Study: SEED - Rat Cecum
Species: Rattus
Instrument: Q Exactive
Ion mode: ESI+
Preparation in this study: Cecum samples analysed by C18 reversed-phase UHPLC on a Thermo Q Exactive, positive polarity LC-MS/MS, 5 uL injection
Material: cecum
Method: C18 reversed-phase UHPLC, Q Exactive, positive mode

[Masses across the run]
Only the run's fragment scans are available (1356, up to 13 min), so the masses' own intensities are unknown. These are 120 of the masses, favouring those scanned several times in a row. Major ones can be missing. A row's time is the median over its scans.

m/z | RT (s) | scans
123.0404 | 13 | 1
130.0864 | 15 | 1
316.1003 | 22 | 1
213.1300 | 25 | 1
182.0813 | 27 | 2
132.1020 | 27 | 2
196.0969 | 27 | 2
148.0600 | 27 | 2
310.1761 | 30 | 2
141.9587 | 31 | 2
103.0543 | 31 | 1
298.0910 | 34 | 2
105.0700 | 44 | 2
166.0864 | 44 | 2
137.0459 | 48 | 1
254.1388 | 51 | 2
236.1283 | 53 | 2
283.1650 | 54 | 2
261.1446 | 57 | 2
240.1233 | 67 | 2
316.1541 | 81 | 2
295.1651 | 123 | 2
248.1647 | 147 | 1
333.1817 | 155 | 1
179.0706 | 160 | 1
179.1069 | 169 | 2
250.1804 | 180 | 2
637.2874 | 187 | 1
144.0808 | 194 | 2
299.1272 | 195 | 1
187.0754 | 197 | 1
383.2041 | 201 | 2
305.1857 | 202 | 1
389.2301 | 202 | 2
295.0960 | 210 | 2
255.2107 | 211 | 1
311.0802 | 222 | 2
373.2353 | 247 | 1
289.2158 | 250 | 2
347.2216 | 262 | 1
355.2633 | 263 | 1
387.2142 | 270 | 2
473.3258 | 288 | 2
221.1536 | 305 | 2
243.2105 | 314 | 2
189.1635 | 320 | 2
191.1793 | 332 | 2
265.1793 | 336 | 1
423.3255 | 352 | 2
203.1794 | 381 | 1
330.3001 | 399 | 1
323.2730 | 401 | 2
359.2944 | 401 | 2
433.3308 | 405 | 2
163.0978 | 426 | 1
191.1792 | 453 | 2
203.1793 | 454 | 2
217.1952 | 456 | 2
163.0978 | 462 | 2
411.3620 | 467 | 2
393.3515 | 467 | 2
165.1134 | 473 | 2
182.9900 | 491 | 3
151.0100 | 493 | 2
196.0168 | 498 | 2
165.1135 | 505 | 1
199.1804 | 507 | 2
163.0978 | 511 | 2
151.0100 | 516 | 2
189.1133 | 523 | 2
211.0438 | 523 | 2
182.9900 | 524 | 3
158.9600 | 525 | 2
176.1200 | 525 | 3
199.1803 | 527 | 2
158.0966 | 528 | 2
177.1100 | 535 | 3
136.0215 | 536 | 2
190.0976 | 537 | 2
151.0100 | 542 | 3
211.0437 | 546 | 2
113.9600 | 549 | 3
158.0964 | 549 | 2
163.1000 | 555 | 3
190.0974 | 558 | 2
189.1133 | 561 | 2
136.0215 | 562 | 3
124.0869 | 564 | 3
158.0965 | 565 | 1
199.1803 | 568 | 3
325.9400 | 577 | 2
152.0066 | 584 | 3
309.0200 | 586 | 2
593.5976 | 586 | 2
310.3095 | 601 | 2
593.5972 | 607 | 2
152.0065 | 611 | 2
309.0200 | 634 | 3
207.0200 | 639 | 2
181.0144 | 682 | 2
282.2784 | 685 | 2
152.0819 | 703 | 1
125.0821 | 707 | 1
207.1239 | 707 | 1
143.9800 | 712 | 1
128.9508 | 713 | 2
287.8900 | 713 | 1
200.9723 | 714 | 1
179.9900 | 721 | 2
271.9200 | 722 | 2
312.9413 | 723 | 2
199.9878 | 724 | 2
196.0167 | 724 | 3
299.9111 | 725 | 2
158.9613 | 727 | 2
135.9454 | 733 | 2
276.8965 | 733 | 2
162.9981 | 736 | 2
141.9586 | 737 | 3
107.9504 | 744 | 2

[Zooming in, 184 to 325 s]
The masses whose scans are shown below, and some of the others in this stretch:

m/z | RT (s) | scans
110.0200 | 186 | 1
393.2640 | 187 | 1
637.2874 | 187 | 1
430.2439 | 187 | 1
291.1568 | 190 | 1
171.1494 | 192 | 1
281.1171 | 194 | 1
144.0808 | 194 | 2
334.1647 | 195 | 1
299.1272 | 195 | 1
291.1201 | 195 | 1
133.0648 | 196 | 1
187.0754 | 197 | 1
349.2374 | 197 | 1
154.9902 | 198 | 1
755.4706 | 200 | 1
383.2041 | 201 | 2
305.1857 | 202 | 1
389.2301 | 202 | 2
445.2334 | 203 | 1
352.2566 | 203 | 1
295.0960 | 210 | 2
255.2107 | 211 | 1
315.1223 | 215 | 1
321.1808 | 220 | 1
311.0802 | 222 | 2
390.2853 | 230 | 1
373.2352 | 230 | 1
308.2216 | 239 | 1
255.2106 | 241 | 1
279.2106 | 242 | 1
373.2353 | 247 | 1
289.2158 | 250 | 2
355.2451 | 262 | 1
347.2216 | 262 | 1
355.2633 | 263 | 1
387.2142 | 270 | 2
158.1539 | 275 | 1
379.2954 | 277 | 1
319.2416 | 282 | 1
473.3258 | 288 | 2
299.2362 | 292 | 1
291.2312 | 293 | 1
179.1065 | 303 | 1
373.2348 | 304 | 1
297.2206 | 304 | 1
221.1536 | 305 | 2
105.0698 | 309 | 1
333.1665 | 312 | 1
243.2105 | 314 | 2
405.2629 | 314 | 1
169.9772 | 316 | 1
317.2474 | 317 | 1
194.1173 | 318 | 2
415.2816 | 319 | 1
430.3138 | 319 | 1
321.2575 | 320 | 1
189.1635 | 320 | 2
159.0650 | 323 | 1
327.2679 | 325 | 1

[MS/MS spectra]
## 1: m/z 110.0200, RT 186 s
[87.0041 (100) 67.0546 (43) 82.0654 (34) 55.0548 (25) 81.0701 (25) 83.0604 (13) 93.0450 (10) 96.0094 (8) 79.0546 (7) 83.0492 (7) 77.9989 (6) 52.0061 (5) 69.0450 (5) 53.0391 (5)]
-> Likely inorganic or metal-containing ion. This scan alone may not settle the call.

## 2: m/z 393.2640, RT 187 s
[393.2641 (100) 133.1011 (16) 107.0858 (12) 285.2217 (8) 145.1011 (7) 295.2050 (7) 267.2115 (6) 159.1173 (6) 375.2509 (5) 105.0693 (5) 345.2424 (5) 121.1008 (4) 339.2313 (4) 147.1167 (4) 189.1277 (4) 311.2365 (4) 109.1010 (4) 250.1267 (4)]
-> Tentative composition C23H37O5+. This scan alone may not settle the call.
Annotated peaks:
  393.2641 C23H37O5+ precursor
  345.2424 C22H33O3+ (loss of CH4O2)
  339.2313 C23H31O2+ (loss of 3 H2O)
  311.2365 C22H31O+
  295.2050 C21H27O+
  285.2217 C20H29O+ (loss of C3H8O4)
  267.2115 C20H27+
  189.1277 C13H17O+
  159.1173 C12H15+
  147.1167 C11H15+
  145.1011 C11H13+
  133.1011 C10H13+
  121.1008 C9H13+
  109.1010 C8H13+
  107.0858 C8H11+
  105.0693 C8H9+
Chance of each structure for C23H36O5 [M+H]+:
  20,22-dihydrodigoxigenin, CC12CCC(O)CC1CCC1C2CC(O)C2(C)C(C3COC(=O)C3)CCC12O, p=0.04
  CC12CCC(O)CC1CCC1C2CCC2(C)C1CCC21OCOC12COCO2, p=0.03
  CC(=O)OC1CCC2(C)C3CCC4(C)C(OC(C)=O)CCC4C3C(C)C2(O)C1, p=0.03
  not listed, p=0.90

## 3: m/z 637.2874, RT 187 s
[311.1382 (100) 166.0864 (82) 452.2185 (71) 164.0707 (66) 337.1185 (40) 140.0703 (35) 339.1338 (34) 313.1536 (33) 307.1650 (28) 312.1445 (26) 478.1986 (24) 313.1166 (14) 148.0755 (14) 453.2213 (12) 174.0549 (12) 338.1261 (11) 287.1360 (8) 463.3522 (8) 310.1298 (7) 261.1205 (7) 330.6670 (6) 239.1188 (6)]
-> Tentative composition C33H41N4O9+. This scan alone may not settle the call.
Annotated peaks:
  452.2185 C25H30N3O5+ (loss of C8H11NO4)
  339.1338 C19H19N2O4+
  338.1261 C19H18N2O4+•
  337.1185 C19H17N2O4+
  313.1536 C18H21N2O3+
  313.1166 C14H19NO7+•
  311.1382 C18H19N2O3+
  310.1298 C15H20NO6+
  307.1650 C16H23N2O4+
  287.1360 C11H19N4O5+
  239.1188 C15H15N2O+
  174.0549 C10H8NO2+
  166.0864 C9H12NO2+
  164.0707 C9H10NO2+
  148.0755 C9H10NO+
  140.0703 C7H10NO2+

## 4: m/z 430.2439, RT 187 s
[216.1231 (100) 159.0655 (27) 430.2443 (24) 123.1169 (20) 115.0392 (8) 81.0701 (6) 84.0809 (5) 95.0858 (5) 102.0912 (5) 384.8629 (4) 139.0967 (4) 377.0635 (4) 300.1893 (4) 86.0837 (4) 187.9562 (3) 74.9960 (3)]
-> [M+H]+ of C21H35NO8, probably COC(=O)CCC(=O)OCCN1C(C)(C)CC(OC(=O)CCC(=O)OC)CC1(C)C.
Annotated peaks:
  430.2443 C21H36NO8+ precursor
  216.1231 C10H18NO4+
  159.0655 C7H11O4+
  123.1169 C9H15+
  115.0392 C5H7O3+
  102.0912 C5H12NO+
  95.0858 C7H11+
  84.0809 C5H10N+ tetrahydropyridinium (piperidine type)
  81.0701 C6H9+
Chance of each structure for C21H35NO8 [M+H]+:
  COC(=O)CCC(=O)OCCN1C(C)(C)CC(OC(=O)CCC(=O)OC)CC1(C)C, p=0.76
  not listed, p=0.24

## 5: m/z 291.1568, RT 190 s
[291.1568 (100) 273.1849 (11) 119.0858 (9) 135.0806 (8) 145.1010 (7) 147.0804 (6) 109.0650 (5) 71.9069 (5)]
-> Tentative composition C15H24NaO4+. This scan alone may not settle the call.
Annotated peaks:
  291.1568 C15H24NaO4+ precursor
  147.0804 C10H11O+
  145.1010 C11H13+
  135.0806 C9H11O+ (loss of C6H13NaO3)
  119.0858 C9H11+ (loss of C6H13NaO4)
  109.0650 C7H9O+ (loss of C8H15NaO3)

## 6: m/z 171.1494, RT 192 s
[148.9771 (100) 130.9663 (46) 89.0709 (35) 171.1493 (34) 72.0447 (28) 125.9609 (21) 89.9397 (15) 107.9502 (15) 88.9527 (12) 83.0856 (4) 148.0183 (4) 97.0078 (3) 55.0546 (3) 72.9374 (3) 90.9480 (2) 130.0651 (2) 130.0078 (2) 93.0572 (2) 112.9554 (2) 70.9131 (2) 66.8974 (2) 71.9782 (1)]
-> Tentative composition C9H19N2O+. Much of the strong signal is not assigned to this ion.

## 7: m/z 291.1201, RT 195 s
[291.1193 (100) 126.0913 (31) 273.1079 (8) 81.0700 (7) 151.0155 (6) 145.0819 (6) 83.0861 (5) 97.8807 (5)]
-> Tentative composition C14H20NaO5+. This scan alone may not settle the call.

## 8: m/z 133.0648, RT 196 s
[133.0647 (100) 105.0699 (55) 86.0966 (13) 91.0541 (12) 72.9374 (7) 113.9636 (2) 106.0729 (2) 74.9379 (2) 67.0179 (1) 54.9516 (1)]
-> Precursor loses CO to 105.0699, C2H2O to 91.0541. Fragments with one fitting formula: 105.0699 C8H9+, 91.0541 C7H7+, 86.0966 C5H12N+. Often a marker: 91.0541 (benzyl or tropylium), 86.0966 (leucine or isoleucine immonium); isomers are possible.

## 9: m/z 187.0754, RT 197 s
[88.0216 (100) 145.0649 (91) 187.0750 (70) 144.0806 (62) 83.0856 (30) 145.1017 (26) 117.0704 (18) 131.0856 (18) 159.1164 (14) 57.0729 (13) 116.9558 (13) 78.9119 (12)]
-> The ion is C12H11O2+.

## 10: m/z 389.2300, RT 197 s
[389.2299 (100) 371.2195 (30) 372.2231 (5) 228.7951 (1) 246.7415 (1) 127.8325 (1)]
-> [M+Na]+ of C21H34O5; a weak lead is Arbaprostil, CCCCCC(C)(O)C=CC1C(O)CC(=O)C1CC=CCCCC(=O)O or something close to it.
Annotated peaks:
  389.2299 C21H34NaO5+ precursor
  371.2195 C21H32NaO4+ (loss of H2O)
Chance of each structure for C21H34O5 [M+Na]+:
  Arbaprostil, CCCCCC(C)(O)C=CC1C(O)CC(=O)C1CC=CCCCC(=O)O, p=0.47
  15(R)-15-methyl Prostaglandin D2, CCCCCC(C)(O)C=CC1C(=O)CC(O)C1CC=CCCCC(=O)O, p=0.08
  CCCCC(C)C(O)C=CC1C(O)CC(=O)C1CC=CCCCC(=O)O, p=0.08
  CCCCCC(O)C=C(C)C1C(O)CC(=O)C1CC=CCCCC(=O)O, p=0.03
  not listed, p=0.34

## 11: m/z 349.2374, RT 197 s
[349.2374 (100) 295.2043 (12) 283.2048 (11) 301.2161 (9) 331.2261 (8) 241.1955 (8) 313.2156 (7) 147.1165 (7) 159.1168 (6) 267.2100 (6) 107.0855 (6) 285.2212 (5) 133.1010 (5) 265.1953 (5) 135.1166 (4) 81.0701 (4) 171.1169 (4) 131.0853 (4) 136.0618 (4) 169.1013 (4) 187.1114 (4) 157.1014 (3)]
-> The ion is C21H33O4+.
Annotated peaks:
  349.2374 C21H33O4+ precursor
  331.2261 C21H31O3+ (loss of H2O)
  313.2156 C21H29O2+ (loss of 2 H2O)
  301.2161 C20H29O2+ (loss of CH4O2)
  285.2212 C20H29O+ (loss of CH2O2 + H2O)
  283.2048 C20H27O+
  267.2100 C20H27+
  265.1953 C20H25+
  241.1955 C18H25+ (loss of C3H8O4)
  187.1114 C13H15O+ (loss of C8H18O3)
  171.1169 C13H15+ (loss of C8H18O4)
  169.1013 C13H13+
  159.1168 C12H15+ (loss of C9H18O4)
  157.1014 C12H13+ (loss of C9H20O4)
  147.1165 C11H15+
  135.1166 C10H15+
  133.1010 C10H13+
  131.0853 C10H11+
  107.0855 C8H11+
  81.0701 C6H9+

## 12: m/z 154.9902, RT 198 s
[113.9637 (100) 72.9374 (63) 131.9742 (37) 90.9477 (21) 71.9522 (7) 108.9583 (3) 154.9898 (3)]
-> Likely inorganic or metal-containing ion.

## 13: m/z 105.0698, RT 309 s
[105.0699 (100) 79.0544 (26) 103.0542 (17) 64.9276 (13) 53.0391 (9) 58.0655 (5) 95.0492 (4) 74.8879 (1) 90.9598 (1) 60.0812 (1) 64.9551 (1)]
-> The ion is C8H9+.

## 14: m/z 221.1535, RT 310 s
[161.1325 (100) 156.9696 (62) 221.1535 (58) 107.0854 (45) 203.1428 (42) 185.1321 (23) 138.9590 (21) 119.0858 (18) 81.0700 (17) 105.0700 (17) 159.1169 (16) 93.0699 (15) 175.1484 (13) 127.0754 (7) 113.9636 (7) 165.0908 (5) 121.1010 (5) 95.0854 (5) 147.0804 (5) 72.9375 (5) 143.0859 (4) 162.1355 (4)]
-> Likely formula C14H20O2 ([M+H]+, ion C14H21O2+).
Annotated peaks:
  221.1535 C14H21O2+ precursor
  203.1428 C14H19O+ (loss of H2O)
  185.1321 C14H17+ (loss of 2 H2O)
  175.1484 C13H19+ (loss of CH2O2)
  165.0908 C10H13O2+ (loss of C4H8)
  161.1325 C12H17+ (loss of C2H4O2)
  159.1169 C12H15+ (loss of C2H6O2)
  147.0804 C10H11O+ (loss of C4H10O)
  143.0859 C11H11+
  127.0754 C7H11O2+ (loss of C7H10)
  121.1010 C9H13+ (loss of C5H8O2)
  119.0858 C9H11+ (loss of C5H10O2)
  107.0854 C8H11+ (loss of C6H10O2)
  105.0700 C8H9+ (loss of C6H12O2)
  95.0854 C7H11+ (loss of C7H10O2)
  93.0699 C7H9+ (loss of C7H12O2)
  81.0700 C6H9+ (loss of C8H12O2)
Chance of each structure for C14H20O2 [M+H]+:
  C=C1CCCC2(C)CC3OC(=O)CC3CC12, p=0.10
  not listed, p=0.90

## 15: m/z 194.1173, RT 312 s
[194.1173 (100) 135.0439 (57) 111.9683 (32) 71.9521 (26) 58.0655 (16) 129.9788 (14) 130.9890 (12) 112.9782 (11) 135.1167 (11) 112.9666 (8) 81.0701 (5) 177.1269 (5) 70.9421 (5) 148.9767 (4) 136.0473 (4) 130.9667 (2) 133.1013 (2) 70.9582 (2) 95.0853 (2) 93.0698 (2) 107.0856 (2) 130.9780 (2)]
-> Likely formula C11H16NO2 ([M]+, ion C11H16NO2+).

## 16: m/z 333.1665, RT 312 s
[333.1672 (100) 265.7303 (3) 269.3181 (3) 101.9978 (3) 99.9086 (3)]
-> Tentative composition C17H26NaO5+. This scan alone may not settle the call.

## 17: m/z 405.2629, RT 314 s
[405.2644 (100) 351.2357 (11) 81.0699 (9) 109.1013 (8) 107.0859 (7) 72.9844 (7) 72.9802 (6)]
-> Tentative composition C24H37O5+.
Annotated peaks:
  405.2644 C24H37O5+ precursor
  109.1013 C8H13+
  107.0859 C8H11+
  81.0699 C6H9+
Chance of each structure for C24H36O5 [M+H]+:
  CC=CC=CC1OC2CC3OC4CCCCOC4(C)CC3(C)OC2C=CC1(C)O, p=0.11
  CC(CCC(=O)O)C1CCC2C3CC(=O)C4=CC(O)CCC4(C)C3CC(O)C12C, p=0.03
  Boletinin F, CC(=CCCC(C)=CCCC(C)=CCCC(C)=CCOC(=O)C=CC(=O)O)CO, p=0.03
  not listed, p=0.83

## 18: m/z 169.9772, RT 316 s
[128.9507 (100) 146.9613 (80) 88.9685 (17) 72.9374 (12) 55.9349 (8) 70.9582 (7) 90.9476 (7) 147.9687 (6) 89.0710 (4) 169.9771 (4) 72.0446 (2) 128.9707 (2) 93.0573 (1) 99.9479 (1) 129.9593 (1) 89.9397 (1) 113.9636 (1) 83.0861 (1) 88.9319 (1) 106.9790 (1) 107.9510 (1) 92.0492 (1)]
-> Likely inorganic or metal-containing ion.

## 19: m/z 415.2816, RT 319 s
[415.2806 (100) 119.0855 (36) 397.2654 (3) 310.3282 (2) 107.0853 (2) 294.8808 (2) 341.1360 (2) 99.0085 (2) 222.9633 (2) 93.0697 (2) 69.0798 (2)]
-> Tentatively Deoxycholic acid, CC(CCC(=O)O)C1CCC2C3CCC4CC(O)CCC4(C)C3CC(O)C12C (C24H40O4, [M+Na]+).
Annotated peaks:
  415.2806 C24H40NaO4+ precursor
  119.0855 C9H11+
  107.0853 C8H11+
  99.0085 C4H3O3+
  93.0697 C7H9+
Chance of each structure for C24H40O4 [M+Na]+:
  Deoxycholic acid, CC(CCC(=O)O)C1CCC2C3CCC4CC(O)CCC4(C)C3CC(O)C12C, p=0.56
  not listed, p=0.44

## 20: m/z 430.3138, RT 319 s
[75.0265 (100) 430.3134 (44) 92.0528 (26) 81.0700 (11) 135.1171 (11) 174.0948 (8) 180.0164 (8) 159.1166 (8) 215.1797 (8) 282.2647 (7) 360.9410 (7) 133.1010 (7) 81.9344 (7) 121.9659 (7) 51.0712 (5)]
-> Likely formula C27H47NO3S ([M+H-2H2O]+, ion C27H44NOS+). This scan alone may not settle the call.
Annotated peaks:
  430.3134 C27H44NOS+ precursor
  215.1797 C16H23+
  174.0948 C8H16NOS+
  159.1166 C12H15+
  135.1171 C10H15+
  133.1010 C10H13+
  92.0528 C3H10NS+
  81.0700 C6H9+
  75.0265 C3H7S+
Chance of each structure for C27H47NO3S [M+H-2H2O]+:
  CSCCNC(=O)CCC(C)C1CCC2C3C(O)CC4CC(O)CCC4(C)C3CCC12C, p=0.17
  CSCCNC(=O)CCC(C)C1CCC2C3CC(O)C4CC(O)CCC4(C)C3CCC12C (in silico), p=0.08
  CSCCNC(=O)CCC(C)C1CCC2C3CCC4CC(O)CCC4(C)C3CC(O)C12C, p=0.03
  not listed, p=0.72

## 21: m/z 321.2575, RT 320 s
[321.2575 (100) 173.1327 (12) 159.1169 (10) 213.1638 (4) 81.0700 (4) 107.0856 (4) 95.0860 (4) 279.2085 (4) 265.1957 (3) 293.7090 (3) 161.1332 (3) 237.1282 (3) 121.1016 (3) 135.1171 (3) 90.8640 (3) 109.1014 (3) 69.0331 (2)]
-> Tentative composition C24H33+.
Annotated peaks:
  321.2575 C24H33+ precursor
  265.1957 C20H25+ (loss of C4H8)
  213.1638 C16H21+ (loss of C8H12)
  173.1327 C13H17+ (loss of C11H16)
  161.1332 C12H17+ (loss of C12H16)
  159.1169 C12H15+ (loss of C12H18)
  135.1171 C10H15+ (loss of C14H18)
  121.1016 C9H13+
  109.1014 C8H13+
  107.0856 C8H11+
  95.0860 C7H11+
  81.0700 C6H9+
Chance of each structure for C24H36O2 [M+H-2H2O]+:
  CC12CCC(O)CC1=CC(O)C1C2CCC2(C)C(C3=CCCC3)CCC12, p=0.19
  5beta-Chola-7,9(11)-dien-24-oic Acid, CC(CCC(=O)O)C1CCC2C3=CCC4CCCCC4(C)C3=CCC21C, p=0.03
  not listed, p=0.78

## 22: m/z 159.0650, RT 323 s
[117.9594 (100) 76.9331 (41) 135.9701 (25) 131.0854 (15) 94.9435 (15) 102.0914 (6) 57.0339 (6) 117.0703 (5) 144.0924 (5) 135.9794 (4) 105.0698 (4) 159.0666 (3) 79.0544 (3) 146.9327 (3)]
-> Likely inorganic or metal-containing ion.

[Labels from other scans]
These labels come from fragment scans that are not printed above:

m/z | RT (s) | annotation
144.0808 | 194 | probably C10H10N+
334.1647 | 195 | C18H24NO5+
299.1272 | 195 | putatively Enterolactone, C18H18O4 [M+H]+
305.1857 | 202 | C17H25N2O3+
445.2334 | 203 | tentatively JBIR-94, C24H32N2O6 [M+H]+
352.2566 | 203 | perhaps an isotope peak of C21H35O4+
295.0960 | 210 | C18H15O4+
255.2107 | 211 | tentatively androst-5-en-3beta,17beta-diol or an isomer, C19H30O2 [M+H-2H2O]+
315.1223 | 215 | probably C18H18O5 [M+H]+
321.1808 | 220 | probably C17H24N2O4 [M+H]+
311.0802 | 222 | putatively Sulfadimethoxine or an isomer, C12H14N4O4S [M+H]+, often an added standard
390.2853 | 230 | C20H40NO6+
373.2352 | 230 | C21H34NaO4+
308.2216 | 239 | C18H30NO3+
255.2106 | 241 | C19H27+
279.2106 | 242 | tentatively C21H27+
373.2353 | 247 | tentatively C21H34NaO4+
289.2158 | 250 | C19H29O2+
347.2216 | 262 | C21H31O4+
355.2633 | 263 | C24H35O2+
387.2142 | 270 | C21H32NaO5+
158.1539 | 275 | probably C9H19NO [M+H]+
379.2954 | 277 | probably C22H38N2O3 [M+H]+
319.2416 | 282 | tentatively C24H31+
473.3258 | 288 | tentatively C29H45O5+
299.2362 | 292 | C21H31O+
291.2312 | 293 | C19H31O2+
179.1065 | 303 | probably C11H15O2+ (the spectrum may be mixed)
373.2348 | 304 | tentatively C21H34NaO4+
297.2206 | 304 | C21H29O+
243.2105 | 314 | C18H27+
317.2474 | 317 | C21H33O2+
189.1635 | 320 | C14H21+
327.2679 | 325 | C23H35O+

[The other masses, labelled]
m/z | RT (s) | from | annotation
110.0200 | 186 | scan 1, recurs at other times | probably an inorganic or metal-containing ion (perhaps background, or a peak's tail)
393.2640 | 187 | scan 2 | tentatively C23H37O5+
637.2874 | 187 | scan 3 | tentatively C33H41N4O9+
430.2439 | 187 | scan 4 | likely COC(=O)CCC(=O)OCCN1C(C)(C)CC(OC(=O)CCC(=O)OC)CC1(C)C, C21H35NO8 [M+H]+, usually a lab contaminant
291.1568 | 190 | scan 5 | tentatively C15H24NaO4+
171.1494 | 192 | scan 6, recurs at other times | tentatively C9H19N2O+ (the spectrum may be mixed) (perhaps background, or a peak's tail)
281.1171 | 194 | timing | probably [M+H-H2O]+ of the molecule that gives 299.1272 (putatively Enterolactone)
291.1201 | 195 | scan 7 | tentatively C14H20NaO5+
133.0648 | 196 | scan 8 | unknown
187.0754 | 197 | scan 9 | probably C12H11O2+
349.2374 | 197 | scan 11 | C21H33O4+
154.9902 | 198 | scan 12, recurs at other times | probably an inorganic or metal-containing ion (perhaps background, or a peak's tail)
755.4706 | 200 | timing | probably [2M+Na]+ of the molecule that gives 389.2301 (tentatively Arbaprostil or an isomer)
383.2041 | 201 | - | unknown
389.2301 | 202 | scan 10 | tentatively Arbaprostil or an isomer, C21H34O5 [M+Na]+
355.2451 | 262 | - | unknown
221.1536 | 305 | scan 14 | probably C14H20O2 [M+H]+
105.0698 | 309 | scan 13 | probably C8H9+
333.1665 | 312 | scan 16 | tentatively C17H26NaO5+
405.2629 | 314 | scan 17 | tentatively C24H37O5+
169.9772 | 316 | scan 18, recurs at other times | probably an inorganic or metal-containing ion (perhaps background, or a peak's tail)
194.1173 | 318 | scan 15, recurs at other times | probably C11H16NO2 [M]+ (perhaps background, or a peak's tail)
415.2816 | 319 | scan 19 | tentatively Deoxycholic acid, C24H40O4 [M+Na]+
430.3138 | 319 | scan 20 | probably C27H47NO3S [M+H-2H2O]+
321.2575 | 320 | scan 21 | tentatively C24H33+
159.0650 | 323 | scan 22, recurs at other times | probably an inorganic or metal-containing ion (perhaps background, or a peak's tail)

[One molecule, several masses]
- At 195 s, 2 masses probably come from one molecule, putatively Enterolactone (C18H18O4): 299.1272 [M+H]+ and 281.1171 [M+H-H2O]+.
- At 202 s, 2 masses probably come from one molecule, tentatively Arbaprostil or an isomer (C21H34O5): 389.2301 [M+Na]+ and 755.4706 [2M+Na]+.